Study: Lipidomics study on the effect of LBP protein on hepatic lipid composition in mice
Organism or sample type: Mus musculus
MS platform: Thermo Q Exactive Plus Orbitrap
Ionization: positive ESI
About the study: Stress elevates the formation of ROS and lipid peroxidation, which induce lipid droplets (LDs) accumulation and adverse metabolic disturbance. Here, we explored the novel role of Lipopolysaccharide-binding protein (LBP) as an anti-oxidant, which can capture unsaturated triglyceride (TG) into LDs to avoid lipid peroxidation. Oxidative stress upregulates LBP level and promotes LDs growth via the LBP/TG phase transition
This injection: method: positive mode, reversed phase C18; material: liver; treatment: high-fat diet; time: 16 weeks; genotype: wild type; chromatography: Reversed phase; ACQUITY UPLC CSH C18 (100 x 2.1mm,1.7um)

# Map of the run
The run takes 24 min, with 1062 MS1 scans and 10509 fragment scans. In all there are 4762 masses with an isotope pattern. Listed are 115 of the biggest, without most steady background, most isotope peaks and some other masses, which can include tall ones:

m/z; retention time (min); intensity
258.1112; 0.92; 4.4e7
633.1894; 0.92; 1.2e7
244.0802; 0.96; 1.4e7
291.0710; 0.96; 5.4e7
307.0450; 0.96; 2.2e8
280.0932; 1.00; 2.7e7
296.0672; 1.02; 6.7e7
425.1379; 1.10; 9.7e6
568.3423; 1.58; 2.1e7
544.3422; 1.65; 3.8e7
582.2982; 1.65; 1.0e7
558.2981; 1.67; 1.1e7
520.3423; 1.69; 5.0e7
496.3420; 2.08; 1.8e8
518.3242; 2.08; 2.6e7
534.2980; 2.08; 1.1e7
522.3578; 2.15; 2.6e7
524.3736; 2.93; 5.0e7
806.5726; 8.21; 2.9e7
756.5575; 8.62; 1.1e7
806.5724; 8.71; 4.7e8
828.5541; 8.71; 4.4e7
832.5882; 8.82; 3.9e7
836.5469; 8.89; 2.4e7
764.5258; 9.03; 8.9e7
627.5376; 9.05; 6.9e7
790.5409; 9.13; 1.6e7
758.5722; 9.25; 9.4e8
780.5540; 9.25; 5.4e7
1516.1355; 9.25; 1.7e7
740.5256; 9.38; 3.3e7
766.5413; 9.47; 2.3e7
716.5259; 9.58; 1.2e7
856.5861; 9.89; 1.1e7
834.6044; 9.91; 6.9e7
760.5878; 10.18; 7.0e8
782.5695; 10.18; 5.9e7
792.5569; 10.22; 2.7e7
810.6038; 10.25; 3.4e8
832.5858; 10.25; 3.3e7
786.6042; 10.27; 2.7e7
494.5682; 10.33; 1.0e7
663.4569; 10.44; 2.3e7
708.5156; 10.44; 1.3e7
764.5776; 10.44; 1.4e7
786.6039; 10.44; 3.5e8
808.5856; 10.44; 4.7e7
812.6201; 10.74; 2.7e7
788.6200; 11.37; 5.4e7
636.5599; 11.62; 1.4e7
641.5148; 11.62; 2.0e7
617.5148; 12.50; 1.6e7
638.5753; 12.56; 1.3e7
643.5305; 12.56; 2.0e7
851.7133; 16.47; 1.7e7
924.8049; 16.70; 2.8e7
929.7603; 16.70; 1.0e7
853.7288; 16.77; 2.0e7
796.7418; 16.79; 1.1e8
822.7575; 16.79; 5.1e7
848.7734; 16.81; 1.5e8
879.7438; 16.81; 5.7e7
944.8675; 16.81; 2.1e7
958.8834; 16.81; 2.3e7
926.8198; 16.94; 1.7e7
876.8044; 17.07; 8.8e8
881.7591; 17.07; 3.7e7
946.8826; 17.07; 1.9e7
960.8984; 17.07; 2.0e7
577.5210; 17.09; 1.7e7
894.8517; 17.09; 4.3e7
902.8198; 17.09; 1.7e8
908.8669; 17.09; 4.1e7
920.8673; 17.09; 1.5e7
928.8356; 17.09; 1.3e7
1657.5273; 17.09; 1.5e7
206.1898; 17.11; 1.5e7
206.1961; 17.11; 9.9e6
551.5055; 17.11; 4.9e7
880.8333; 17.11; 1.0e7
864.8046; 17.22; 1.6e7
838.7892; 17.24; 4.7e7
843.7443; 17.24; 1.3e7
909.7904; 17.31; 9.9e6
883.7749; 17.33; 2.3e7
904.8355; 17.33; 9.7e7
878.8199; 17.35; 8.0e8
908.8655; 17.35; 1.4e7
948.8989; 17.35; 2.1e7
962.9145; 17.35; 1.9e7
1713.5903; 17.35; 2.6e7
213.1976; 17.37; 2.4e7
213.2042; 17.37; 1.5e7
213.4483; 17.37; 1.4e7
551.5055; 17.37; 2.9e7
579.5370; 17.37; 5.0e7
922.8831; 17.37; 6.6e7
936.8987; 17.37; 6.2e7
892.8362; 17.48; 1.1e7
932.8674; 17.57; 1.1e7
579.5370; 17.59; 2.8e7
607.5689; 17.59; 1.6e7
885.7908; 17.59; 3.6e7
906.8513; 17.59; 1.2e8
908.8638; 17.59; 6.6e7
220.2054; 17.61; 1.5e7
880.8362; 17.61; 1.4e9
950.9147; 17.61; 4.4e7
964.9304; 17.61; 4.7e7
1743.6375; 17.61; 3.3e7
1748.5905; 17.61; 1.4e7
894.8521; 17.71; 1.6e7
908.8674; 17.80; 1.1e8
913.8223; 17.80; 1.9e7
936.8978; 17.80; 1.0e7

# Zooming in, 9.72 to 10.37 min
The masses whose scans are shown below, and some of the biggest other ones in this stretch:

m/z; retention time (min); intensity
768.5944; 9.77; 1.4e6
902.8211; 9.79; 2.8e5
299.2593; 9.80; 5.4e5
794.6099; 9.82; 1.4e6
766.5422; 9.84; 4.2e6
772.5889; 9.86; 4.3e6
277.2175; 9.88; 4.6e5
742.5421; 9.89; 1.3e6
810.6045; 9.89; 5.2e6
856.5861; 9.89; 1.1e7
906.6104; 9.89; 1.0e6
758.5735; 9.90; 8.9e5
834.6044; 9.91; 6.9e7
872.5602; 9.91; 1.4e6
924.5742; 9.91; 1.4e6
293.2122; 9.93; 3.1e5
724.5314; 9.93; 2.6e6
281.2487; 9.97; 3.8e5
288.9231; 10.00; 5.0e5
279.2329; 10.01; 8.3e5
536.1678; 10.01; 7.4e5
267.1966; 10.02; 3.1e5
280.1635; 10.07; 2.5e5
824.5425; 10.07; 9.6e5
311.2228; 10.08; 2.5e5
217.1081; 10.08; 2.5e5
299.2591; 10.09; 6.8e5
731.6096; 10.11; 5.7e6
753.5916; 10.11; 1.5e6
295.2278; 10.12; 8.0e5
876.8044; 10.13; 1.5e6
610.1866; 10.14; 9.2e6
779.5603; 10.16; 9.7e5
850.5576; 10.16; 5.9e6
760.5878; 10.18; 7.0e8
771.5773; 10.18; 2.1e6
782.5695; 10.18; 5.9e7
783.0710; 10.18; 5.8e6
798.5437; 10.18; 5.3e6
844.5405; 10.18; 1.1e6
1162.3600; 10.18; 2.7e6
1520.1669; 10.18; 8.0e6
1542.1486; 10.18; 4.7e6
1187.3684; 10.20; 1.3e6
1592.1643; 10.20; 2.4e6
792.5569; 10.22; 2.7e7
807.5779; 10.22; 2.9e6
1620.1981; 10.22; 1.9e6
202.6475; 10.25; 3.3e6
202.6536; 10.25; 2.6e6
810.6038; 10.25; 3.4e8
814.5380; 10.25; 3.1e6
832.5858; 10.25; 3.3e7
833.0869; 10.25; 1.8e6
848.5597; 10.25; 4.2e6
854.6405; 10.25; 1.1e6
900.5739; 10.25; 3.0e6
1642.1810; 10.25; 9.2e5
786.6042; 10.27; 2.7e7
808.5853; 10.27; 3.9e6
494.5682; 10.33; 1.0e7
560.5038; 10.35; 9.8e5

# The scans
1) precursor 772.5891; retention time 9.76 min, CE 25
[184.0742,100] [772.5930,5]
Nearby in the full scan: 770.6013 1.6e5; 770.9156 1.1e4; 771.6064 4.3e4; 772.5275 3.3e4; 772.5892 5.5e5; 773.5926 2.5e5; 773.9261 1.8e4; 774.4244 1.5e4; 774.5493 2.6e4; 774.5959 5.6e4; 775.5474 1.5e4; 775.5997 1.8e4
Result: Composition C43H83NO8P+; not identified further. Estimated probability 1.00. Likely class: Glycerophospholipids.
Assigned peaks:
m/z 772.5930 precursor
m/z 184.0742 C5H15NO4P+

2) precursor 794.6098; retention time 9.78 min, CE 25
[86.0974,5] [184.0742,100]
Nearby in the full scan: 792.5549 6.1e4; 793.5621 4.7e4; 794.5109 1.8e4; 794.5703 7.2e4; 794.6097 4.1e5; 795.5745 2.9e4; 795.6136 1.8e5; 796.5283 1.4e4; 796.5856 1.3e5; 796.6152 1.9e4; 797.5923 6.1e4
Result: Likely formula C46H84NO7P ([M+H]+, ion C46H85NO7P+). Estimated probability 0.96. Likely class: Glycerophospholipids.
Assigned peaks:
m/z 184.0742 C5H15NO4P+
m/z 86.0974 C5H12N+

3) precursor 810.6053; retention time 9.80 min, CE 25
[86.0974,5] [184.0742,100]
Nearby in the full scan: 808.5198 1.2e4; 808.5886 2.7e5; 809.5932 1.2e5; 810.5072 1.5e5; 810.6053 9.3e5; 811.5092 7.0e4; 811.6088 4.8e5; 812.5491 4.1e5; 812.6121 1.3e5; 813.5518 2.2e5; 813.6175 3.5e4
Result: Level 3: PC 38:4 | C46H84NO8P | [M+H]+. Sum composition; the individual chains are not resolved.
Assigned peaks:
m/z 184.0742 C5H15NO4P+
m/z 86.0974 C5H12N+

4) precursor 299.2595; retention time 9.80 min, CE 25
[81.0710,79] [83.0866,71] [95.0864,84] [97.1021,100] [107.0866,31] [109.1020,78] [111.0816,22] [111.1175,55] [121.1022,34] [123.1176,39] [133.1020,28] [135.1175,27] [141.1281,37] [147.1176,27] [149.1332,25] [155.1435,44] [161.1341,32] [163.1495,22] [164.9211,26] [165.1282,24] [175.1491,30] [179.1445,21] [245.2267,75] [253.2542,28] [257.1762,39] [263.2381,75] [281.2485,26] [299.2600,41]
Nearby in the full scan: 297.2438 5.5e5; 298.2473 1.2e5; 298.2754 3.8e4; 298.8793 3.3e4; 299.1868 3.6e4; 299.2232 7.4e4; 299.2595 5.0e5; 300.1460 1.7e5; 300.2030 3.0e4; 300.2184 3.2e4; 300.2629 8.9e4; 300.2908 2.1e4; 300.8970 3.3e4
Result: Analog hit: FA 18:2 | [M+H]+ | delta +18.0106 | +H2O. That gives C18H35O3+. The scaffold is a hypothesis.
Assigned peaks:
m/z 299.2600 precursor
m/z 163.1495 C12H19+
m/z 161.1341 C12H17+
m/z 155.1435 C10H19O+
m/z 149.1332 C11H17+
m/z 147.1176 C11H15+
m/z 141.1281 C9H17O+
m/z 135.1175 C10H15+
m/z 133.1020 C10H13+
m/z 123.1176 C9H15+
m/z 121.1022 C9H13+
m/z 111.1175 C8H15+
m/z 111.0816 C7H11O+
m/z 109.1020 C8H13+
m/z 107.0866 C8H11+
m/z 97.1021 C7H13+
m/z 95.0864 C7H11+
m/z 83.0866 C6H11+
m/z 81.0710 C6H9+

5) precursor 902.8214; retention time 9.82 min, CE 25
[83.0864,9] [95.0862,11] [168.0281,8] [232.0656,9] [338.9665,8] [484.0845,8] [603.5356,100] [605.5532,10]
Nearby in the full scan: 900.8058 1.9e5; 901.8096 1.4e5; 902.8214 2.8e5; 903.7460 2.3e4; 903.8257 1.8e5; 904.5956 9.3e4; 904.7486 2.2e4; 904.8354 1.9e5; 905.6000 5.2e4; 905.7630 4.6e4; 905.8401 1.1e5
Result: Level 3: TG 54:3 | C57H104O6 | [M+NH4]+.
Assigned peaks:
m/z 605.5532 C39H73O4+
m/z 95.0862 C7H11+
m/z 83.0864 C6H11+

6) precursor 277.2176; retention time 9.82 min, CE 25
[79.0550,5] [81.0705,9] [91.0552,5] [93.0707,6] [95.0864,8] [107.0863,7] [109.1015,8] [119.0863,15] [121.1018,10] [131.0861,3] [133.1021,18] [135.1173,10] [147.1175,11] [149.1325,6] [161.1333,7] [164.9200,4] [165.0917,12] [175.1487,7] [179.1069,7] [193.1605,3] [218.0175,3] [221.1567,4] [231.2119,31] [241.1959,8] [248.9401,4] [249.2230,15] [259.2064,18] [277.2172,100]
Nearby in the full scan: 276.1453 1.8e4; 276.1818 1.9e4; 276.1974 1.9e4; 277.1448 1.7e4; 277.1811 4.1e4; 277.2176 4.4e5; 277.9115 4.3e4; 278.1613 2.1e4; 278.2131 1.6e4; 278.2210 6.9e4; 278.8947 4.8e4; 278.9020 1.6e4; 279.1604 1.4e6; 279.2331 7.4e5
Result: Composition C18H29O2+; not identified further. Estimated probability 1.00.
Assigned peaks:
m/z 277.2172 precursor
m/z 249.2230 C17H29O+ (loss of CO)
m/z 231.2119 C17H27+ (loss of CH2O2)
m/z 193.1605 C13H21O+ (loss of C5H8O)
m/z 175.1487 C13H19+
m/z 165.0917 C10H13O2+
m/z 161.1333 C12H17+
m/z 147.1175 C11H15+
m/z 135.1173 C10H15+
m/z 133.1021 C10H13+
m/z 131.0861 C10H11+
m/z 121.1018 C9H13+
m/z 119.0863 C9H11+
m/z 109.1015 C8H13+
m/z 107.0863 C8H11+
m/z 95.0864 C7H11+
m/z 93.0707 C7H9+
m/z 91.0552 C7H7+
m/z 81.0705 C6H9+
m/z 79.0550 C6H7+

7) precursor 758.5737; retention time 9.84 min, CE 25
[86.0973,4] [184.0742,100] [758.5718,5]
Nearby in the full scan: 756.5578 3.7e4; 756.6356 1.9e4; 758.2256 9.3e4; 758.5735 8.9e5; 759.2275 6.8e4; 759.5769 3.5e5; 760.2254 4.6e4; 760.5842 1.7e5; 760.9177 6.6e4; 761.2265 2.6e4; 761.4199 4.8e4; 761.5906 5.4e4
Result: phosphatidylcholine; PC 34:2; C42H80NO8P; [M+H]+. Sum composition; the individual chains are not resolved.
Assigned peaks:
m/z 758.5718 precursor
m/z 184.0742 C5H15NO4P+
m/z 86.0973 C5H12N+

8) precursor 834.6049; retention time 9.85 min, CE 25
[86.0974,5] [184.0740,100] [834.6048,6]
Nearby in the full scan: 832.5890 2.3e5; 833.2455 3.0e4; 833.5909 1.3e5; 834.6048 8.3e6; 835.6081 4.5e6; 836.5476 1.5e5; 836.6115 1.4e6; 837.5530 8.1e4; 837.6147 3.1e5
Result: Likely formula C48H84NO8P ([M+H]+, ion C48H85NO8P+). Estimated probability 1.00. Likely class: Glycerophospholipids.
Assigned peaks:
m/z 834.6048 precursor
m/z 184.0740 C5H15NO4P+
m/z 86.0974 C5H12N+

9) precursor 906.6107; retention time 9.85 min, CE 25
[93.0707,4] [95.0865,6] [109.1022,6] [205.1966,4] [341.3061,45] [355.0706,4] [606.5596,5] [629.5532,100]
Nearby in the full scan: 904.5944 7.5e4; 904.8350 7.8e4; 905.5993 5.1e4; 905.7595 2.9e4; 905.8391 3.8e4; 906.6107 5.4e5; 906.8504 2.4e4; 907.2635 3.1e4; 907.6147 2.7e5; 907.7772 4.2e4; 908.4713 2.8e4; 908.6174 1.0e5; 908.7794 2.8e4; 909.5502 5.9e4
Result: [M+NH4]+ of PI 38:3, C47H85O13P (rule-based lipid annotation).
Assigned peaks:
m/z 629.5532 C41H73O4+
m/z 205.1966 C15H25+
m/z 109.1022 C8H13+
m/z 95.0865 C7H11+
m/z 93.0707 C7H9+

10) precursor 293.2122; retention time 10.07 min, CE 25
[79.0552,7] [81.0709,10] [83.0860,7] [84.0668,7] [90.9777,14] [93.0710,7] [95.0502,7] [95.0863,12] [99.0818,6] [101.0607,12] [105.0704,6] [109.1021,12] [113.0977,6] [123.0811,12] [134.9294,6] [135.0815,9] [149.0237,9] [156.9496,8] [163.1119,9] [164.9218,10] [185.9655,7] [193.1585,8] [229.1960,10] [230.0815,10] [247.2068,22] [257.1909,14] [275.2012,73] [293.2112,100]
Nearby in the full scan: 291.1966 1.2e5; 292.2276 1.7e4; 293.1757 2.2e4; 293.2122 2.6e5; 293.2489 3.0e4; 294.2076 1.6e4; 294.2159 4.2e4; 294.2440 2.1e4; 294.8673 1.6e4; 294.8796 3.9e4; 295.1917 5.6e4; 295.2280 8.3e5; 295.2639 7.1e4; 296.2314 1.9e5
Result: Precursor loses 2 H2O to 257.1909, CH2O2 to 247.2068, CH2O2 + H2O to 229.1960. By mass alone: 135.0815 C9H11O+, 123.0811 C8H11O+, 109.1021 C8H13+, 105.0704 C8H9+, 101.0607 C5H9O2+, 99.0818 C6H11O+, 95.0863 C7H11+, 95.0502 C6H7O+, 93.0710 C7H9+, 83.0860 C6H11+, 81.0709 C6H9+, 79.0552 C6H7+.

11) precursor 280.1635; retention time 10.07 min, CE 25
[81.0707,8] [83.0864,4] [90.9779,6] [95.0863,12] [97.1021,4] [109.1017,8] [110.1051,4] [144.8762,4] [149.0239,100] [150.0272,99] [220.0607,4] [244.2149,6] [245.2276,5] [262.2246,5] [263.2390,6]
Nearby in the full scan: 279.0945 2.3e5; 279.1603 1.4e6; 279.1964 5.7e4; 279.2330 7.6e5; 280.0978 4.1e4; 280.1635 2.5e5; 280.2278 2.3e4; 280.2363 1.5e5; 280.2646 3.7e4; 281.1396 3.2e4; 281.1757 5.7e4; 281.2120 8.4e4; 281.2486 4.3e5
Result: [M+H]+ of C16H22O4; a weak lead is 2-O-butan-2-yl 1-O-butyl benzene-1,2-dicarboxylate, CCCCOC(=O)c1ccccc1C(=O)OC(C)CC or something close to it. Estimated probability 0.50. Likely class: Benzene and substituted derivatives. The selected precursor is its M+1 isotope peak. The spectrum may be mixed.

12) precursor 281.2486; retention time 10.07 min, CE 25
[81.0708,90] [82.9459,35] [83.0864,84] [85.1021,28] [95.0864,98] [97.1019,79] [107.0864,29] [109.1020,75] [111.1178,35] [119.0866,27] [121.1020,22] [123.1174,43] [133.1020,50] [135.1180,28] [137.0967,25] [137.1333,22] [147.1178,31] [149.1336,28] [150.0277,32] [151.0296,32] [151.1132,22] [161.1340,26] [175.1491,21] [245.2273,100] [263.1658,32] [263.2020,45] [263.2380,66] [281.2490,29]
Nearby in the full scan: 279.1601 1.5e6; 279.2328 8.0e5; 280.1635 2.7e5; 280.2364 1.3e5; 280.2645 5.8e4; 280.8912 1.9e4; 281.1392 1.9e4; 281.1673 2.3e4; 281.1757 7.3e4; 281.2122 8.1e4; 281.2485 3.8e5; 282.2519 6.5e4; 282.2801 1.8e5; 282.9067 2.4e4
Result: Composition C18H33O2+; not identified further. Estimated probability 1.00.
Assigned peaks:
m/z 281.2490 precursor
m/z 151.1132 C10H15O+
m/z 149.1336 C11H17+
m/z 147.1178 C11H15+
m/z 137.1333 C10H17+
m/z 137.0967 C9H13O+
m/z 135.1180 C10H15+
m/z 133.1020 C10H13+
m/z 123.1174 C9H15+
m/z 121.1020 C9H13+
m/z 119.0866 C9H11+
m/z 111.1178 C8H15+
m/z 109.1020 C8H13+
m/z 107.0864 C8H11+
m/z 97.1019 C7H13+
m/z 95.0864 C7H11+
m/z 85.1021 C6H13+
m/z 83.0864 C6H11+
m/z 81.0708 C6H9+

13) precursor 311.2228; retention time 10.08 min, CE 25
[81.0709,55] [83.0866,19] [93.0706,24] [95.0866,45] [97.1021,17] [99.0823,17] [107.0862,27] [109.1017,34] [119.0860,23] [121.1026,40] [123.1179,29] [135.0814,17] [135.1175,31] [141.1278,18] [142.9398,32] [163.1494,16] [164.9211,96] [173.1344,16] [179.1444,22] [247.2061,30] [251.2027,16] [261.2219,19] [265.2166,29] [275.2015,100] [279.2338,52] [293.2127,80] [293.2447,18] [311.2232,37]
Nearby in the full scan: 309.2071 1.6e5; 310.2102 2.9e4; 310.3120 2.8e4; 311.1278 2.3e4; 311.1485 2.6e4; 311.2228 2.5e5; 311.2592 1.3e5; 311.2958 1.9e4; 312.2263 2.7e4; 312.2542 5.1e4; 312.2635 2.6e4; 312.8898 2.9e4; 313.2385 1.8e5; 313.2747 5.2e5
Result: Composition C18H31O4+; not identified further. Estimated probability 0.97.
Assigned peaks:
m/z 311.2232 precursor
m/z 293.2127 C18H29O3+ (loss of H2O)
m/z 251.2027 C16H27O2+ (loss of C2H4O2)
m/z 179.1444 C12H19O+
m/z 163.1494 C12H19+
m/z 141.1278 C9H17O+
m/z 135.1175 C10H15+
m/z 135.0814 C9H11O+
m/z 123.1179 C9H15+
m/z 121.1026 C9H13+
m/z 119.0860 C9H11+
m/z 109.1017 C8H13+
m/z 107.0862 C8H11+
m/z 97.1021 C7H13+
m/z 95.0866 C7H11+
m/z 93.0706 C7H9+
m/z 83.0866 C6H11+
m/z 81.0709 C6H9+

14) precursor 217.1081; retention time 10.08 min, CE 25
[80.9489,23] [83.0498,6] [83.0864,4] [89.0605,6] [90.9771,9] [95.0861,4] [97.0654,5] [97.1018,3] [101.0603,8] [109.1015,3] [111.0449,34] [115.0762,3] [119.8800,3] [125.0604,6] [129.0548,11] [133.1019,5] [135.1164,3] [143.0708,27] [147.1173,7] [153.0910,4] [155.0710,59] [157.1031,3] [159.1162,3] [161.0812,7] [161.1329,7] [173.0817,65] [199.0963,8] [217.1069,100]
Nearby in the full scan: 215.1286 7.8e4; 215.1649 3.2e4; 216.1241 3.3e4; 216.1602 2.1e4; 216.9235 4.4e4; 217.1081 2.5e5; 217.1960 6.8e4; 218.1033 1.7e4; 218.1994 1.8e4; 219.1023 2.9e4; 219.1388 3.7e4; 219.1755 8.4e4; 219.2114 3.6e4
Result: By mass alone: 125.0604 C7H9O2+, 115.0762 C6H11O2+, 111.0449 C6H7O2+, 101.0603 C5H9O2+, 97.0654 C6H9O+, 95.0861 C7H11+, 89.0605 C4H9O2+, 83.0864 C6H11+, 83.0498 C5H7O+.

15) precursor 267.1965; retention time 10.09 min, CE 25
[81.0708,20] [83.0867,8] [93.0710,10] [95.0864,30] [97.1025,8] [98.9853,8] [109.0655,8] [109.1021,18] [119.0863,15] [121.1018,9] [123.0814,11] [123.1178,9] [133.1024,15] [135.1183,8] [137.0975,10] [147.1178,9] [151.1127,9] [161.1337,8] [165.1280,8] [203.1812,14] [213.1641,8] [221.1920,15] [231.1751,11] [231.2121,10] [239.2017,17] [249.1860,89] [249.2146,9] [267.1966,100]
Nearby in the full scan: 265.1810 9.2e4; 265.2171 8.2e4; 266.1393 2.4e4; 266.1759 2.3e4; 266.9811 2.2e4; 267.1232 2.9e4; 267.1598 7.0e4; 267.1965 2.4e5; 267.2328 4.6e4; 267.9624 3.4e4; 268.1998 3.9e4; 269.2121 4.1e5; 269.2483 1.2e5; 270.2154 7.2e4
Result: Composition C16H27O3+; not identified further. Estimated probability 1.00.
Assigned peaks:
m/z 267.1966 precursor
m/z 239.2017 C15H27O2+ (loss of CO)
m/z 221.1920 C15H25O+ (loss of CH2O2)
m/z 203.1812 C15H23+ (loss of CH2O2 + H2O)
m/z 165.1280 C11H17O+
m/z 161.1337 C12H17+
m/z 151.1127 C10H15O+
m/z 147.1178 C11H15+
m/z 137.0975 C9H13O+
m/z 135.1183 C10H15+
m/z 133.1024 C10H13+
m/z 123.1178 C9H15+
m/z 123.0814 C8H11O+
m/z 121.1018 C9H13+
m/z 119.0863 C9H11+
m/z 109.1021 C8H13+
m/z 109.0655 C7H9O+
m/z 97.1025 C7H13+
m/z 95.0864 C7H11+
m/z 93.0710 C7H9+
m/z 83.0867 C6H11+
m/z 81.0708 C6H9+

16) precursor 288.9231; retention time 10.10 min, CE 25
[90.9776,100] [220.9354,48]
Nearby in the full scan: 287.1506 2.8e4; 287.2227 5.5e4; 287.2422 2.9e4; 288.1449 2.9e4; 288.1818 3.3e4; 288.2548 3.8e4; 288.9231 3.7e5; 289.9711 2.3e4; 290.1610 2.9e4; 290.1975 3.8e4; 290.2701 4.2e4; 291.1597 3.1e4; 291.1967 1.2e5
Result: Likely inorganic or metal-containing ion. Estimated probability 0.65.

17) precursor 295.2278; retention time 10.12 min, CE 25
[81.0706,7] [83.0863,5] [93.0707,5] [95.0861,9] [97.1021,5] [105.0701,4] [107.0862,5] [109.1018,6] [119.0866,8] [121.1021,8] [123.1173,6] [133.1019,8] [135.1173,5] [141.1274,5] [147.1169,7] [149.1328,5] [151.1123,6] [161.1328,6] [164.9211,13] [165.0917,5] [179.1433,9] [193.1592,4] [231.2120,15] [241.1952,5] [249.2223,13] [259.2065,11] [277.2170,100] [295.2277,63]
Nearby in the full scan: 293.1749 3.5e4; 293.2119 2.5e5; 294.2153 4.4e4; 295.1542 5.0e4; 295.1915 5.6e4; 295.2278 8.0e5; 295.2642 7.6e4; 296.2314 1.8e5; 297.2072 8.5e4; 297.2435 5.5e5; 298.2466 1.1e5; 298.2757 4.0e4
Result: Likely formula C18H30O3 ([M+H]+, ion C18H31O3+).

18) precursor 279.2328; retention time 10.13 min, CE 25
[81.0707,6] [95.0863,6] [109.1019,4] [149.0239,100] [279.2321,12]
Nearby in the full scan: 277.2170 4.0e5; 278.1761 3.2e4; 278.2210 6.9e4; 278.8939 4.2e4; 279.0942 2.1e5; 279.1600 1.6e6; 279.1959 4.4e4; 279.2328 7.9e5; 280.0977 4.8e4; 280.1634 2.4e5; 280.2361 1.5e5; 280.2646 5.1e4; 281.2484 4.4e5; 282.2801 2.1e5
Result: Composition C18H31O2+; not identified further. Some main peaks are unassigned, so the spectrum may be mixed. The spectrum may be mixed.

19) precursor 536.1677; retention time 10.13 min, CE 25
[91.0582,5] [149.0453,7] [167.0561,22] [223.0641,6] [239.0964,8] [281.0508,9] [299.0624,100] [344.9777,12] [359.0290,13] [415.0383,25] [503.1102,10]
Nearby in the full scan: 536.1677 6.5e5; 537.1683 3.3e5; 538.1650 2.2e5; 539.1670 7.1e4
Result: Likely siloxane background ion. Estimated probability 0.95.

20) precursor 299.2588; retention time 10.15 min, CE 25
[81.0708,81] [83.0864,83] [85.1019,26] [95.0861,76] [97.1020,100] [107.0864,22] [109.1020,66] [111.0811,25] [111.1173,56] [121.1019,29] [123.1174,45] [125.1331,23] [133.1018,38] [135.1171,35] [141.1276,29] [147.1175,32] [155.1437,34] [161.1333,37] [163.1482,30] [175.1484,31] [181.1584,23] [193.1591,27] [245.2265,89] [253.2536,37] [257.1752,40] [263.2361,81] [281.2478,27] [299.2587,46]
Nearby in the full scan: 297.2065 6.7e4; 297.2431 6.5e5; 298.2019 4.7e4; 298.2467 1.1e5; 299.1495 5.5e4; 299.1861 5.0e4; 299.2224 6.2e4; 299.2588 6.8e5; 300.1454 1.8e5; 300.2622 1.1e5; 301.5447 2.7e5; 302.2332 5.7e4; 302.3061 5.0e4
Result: Likely formula C18H34O3 ([M+H]+, ion C18H35O3+). Estimated probability 0.80.
Candidates for C18H34O3 [M+H]+, with the chance of each:
0.23 FA 18:1+1O, CCCCCCCCC1OC1CCCCCCCC(=O)O
0.05 10-Oxooctadecanoic acid, CCCCCCCCC(=O)CCCCCCCCC(=O)O
0.04 12-Oxooctadecanoic acid, CCCCCCC(=O)CCCCCCCCCCC(=O)O
0.68 other
Assigned peaks:
m/z 299.2587 precursor
m/z 161.1333 C12H17+
m/z 155.1437 C10H19O+
m/z 147.1175 C11H15+
m/z 141.1276 C9H17O+
m/z 135.1171 C10H15+
m/z 133.1018 C10H13+
m/z 125.1331 C9H17+
m/z 123.1174 C9H15+
m/z 121.1019 C9H13+
m/z 111.1173 C8H15+
m/z 111.0811 C7H11O+
m/z 109.1020 C8H13+
m/z 107.0864 C8H11+
m/z 97.1020 C7H13+
m/z 95.0861 C7H11+
m/z 85.1019 C6H13+
m/z 83.0864 C6H11+
m/z 81.0708 C6H9+

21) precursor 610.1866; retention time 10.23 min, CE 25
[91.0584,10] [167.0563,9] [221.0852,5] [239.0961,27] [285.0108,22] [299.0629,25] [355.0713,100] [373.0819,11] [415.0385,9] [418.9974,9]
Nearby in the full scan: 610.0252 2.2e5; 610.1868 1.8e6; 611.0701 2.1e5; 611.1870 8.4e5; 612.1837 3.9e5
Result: Likely siloxane background ion. Estimated probability 0.95.

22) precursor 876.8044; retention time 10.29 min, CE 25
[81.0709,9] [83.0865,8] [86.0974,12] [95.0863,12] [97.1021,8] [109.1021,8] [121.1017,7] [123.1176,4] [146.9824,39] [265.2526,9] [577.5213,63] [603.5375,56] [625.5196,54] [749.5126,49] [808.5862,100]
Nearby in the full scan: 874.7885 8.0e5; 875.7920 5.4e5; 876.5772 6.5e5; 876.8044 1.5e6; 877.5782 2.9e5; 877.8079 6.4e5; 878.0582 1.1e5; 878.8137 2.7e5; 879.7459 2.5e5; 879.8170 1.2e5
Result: Best ion formula, uncertain: C55H106NO6+. Some main peaks are unassigned, so the spectrum may be mixed.

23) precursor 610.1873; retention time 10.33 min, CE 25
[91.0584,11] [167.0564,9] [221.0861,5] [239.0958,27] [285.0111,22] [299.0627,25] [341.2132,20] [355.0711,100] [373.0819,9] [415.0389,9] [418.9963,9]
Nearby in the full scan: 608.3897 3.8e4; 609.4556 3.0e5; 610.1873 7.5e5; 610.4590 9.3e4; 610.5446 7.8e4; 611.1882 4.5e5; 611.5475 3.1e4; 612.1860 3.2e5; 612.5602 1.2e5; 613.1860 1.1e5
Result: Likely siloxane background ion. Estimated probability 0.95.

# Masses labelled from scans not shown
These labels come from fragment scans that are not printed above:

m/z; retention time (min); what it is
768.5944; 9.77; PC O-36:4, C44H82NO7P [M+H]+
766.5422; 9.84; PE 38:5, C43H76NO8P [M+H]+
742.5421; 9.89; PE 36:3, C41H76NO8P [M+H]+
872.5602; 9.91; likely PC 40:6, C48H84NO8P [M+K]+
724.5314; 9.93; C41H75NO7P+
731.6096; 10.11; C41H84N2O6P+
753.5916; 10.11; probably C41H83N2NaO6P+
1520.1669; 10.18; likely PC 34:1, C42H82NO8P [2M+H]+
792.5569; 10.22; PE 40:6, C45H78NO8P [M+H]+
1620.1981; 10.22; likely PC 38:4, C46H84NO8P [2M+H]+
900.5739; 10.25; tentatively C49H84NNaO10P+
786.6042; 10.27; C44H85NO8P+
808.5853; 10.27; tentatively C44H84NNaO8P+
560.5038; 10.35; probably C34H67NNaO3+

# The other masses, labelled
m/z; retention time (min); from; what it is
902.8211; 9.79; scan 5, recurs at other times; TG 54:3, C57H104O6 [M+NH4]+ (perhaps background, or a peak's tail)
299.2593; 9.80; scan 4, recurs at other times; C18H35O3+ (perhaps background, or a peak's tail)
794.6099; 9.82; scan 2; probably C46H84NO7P [M+H]+
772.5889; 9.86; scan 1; C43H83NO8P+
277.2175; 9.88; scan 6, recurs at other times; C18H29O2+ (perhaps background, or a peak's tail)
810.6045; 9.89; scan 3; PC 38:4, C46H84NO8P [M+H]+
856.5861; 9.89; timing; probably [M+Na]+ of the molecule that gives 872.5602 (likely PC 40:6)
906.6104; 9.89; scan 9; PI 38:3, C47H85O13P [M+NH4]+
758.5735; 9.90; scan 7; PC 34:2, C42H80NO8P [M+H]+
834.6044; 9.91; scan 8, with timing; probably [M+H]+ of the molecule that gives 872.5602 (likely PC 40:6)
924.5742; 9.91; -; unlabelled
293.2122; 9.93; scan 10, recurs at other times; unlabelled (perhaps background, or a peak's tail)
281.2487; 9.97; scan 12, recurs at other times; C18H33O2+ (perhaps background, or a peak's tail)
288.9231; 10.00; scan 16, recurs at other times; probably an inorganic or metal-containing ion (perhaps background, or a peak's tail)
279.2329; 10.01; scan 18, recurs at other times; probably C18H31O2+ (the spectrum may be mixed) (perhaps background, or a peak's tail)
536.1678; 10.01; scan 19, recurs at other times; probably a siloxane background ion (perhaps background, or a peak's tail)
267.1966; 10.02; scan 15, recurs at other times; C16H27O3+ (perhaps background, or a peak's tail)
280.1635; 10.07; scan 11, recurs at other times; perhaps an isotope peak of C16H23O4+ (perhaps background, or a peak's tail)
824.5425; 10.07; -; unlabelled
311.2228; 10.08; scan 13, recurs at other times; C18H31O4+ (perhaps background, or a peak's tail)
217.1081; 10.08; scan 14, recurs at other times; unlabelled (perhaps background, or a peak's tail)
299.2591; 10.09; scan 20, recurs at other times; probably C18H34O3 [M+H]+ (perhaps background, or a peak's tail)
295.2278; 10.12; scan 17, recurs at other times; probably C18H30O3 [M+H]+ (perhaps background, or a peak's tail)
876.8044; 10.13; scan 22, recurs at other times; tentatively C55H106NO6+ (the spectrum may be mixed) (perhaps background, or a peak's tail)
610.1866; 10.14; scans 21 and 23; probably a siloxane background ion
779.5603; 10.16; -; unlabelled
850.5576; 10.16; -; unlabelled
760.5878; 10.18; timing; probably [M+H]+ of the molecule that gives 1520.1669 (likely PC 34:1)
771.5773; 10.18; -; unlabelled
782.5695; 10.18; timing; probably [M+Na]+ of the molecule that gives 1520.1669 (likely PC 34:1)
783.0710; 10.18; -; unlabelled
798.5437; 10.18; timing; probably [M+K]+ of the molecule that gives 1520.1669 (likely PC 34:1)
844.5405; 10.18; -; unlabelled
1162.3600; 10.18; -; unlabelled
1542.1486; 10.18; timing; probably [2M+Na]+ of the molecule that gives 1520.1669 (likely PC 34:1)
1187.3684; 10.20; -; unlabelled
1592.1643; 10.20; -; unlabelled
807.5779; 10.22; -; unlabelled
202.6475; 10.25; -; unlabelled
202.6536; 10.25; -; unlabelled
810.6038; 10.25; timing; probably [M+H]+ of the molecule that gives 1620.1981 (likely PC 38:4)
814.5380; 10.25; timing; probably [M+Na]+ of the molecule that gives 792.5569 (PE 40:6)
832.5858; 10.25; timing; probably [M+Na]+ of the molecule that gives 1620.1981 (likely PC 38:4)
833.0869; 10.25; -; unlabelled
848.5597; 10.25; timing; probably [M+K]+ of the molecule that gives 1620.1981 (likely PC 38:4)
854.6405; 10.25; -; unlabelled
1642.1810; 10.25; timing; probably [2M+Na]+ of the molecule that gives 1620.1981 (likely PC 38:4)
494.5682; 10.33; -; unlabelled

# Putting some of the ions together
- At 9.91 min, 3 masses probably come from one molecule, likely PC 40:6 (C48H84NO8P): 872.5602 [M+K]+, 834.6044 [M+H]+ and 856.5861 [M+Na]+.
- At 10.18 min, 5 masses probably come from one molecule, likely PC 34:1 (C42H82NO8P): 1520.1669 [2M+H]+, 760.5878 [M+H]+, 782.5695 [M+Na]+, 798.5437 [M+K]+ and 1542.1486 [2M+Na]+.
- At 10.22 min, 2 masses probably come from one molecule, PE 40:6 (C45H78NO8P): 792.5569 [M+H]+ and 814.5380 [M+Na]+.
- At 10.22 min, 5 masses probably come from one molecule, likely PC 38:4 (C46H84NO8P): 1620.1981 [2M+H]+, 810.6038 [M+H]+, 832.5858 [M+Na]+, 848.5597 [M+K]+ and 1642.1810 [2M+Na]+.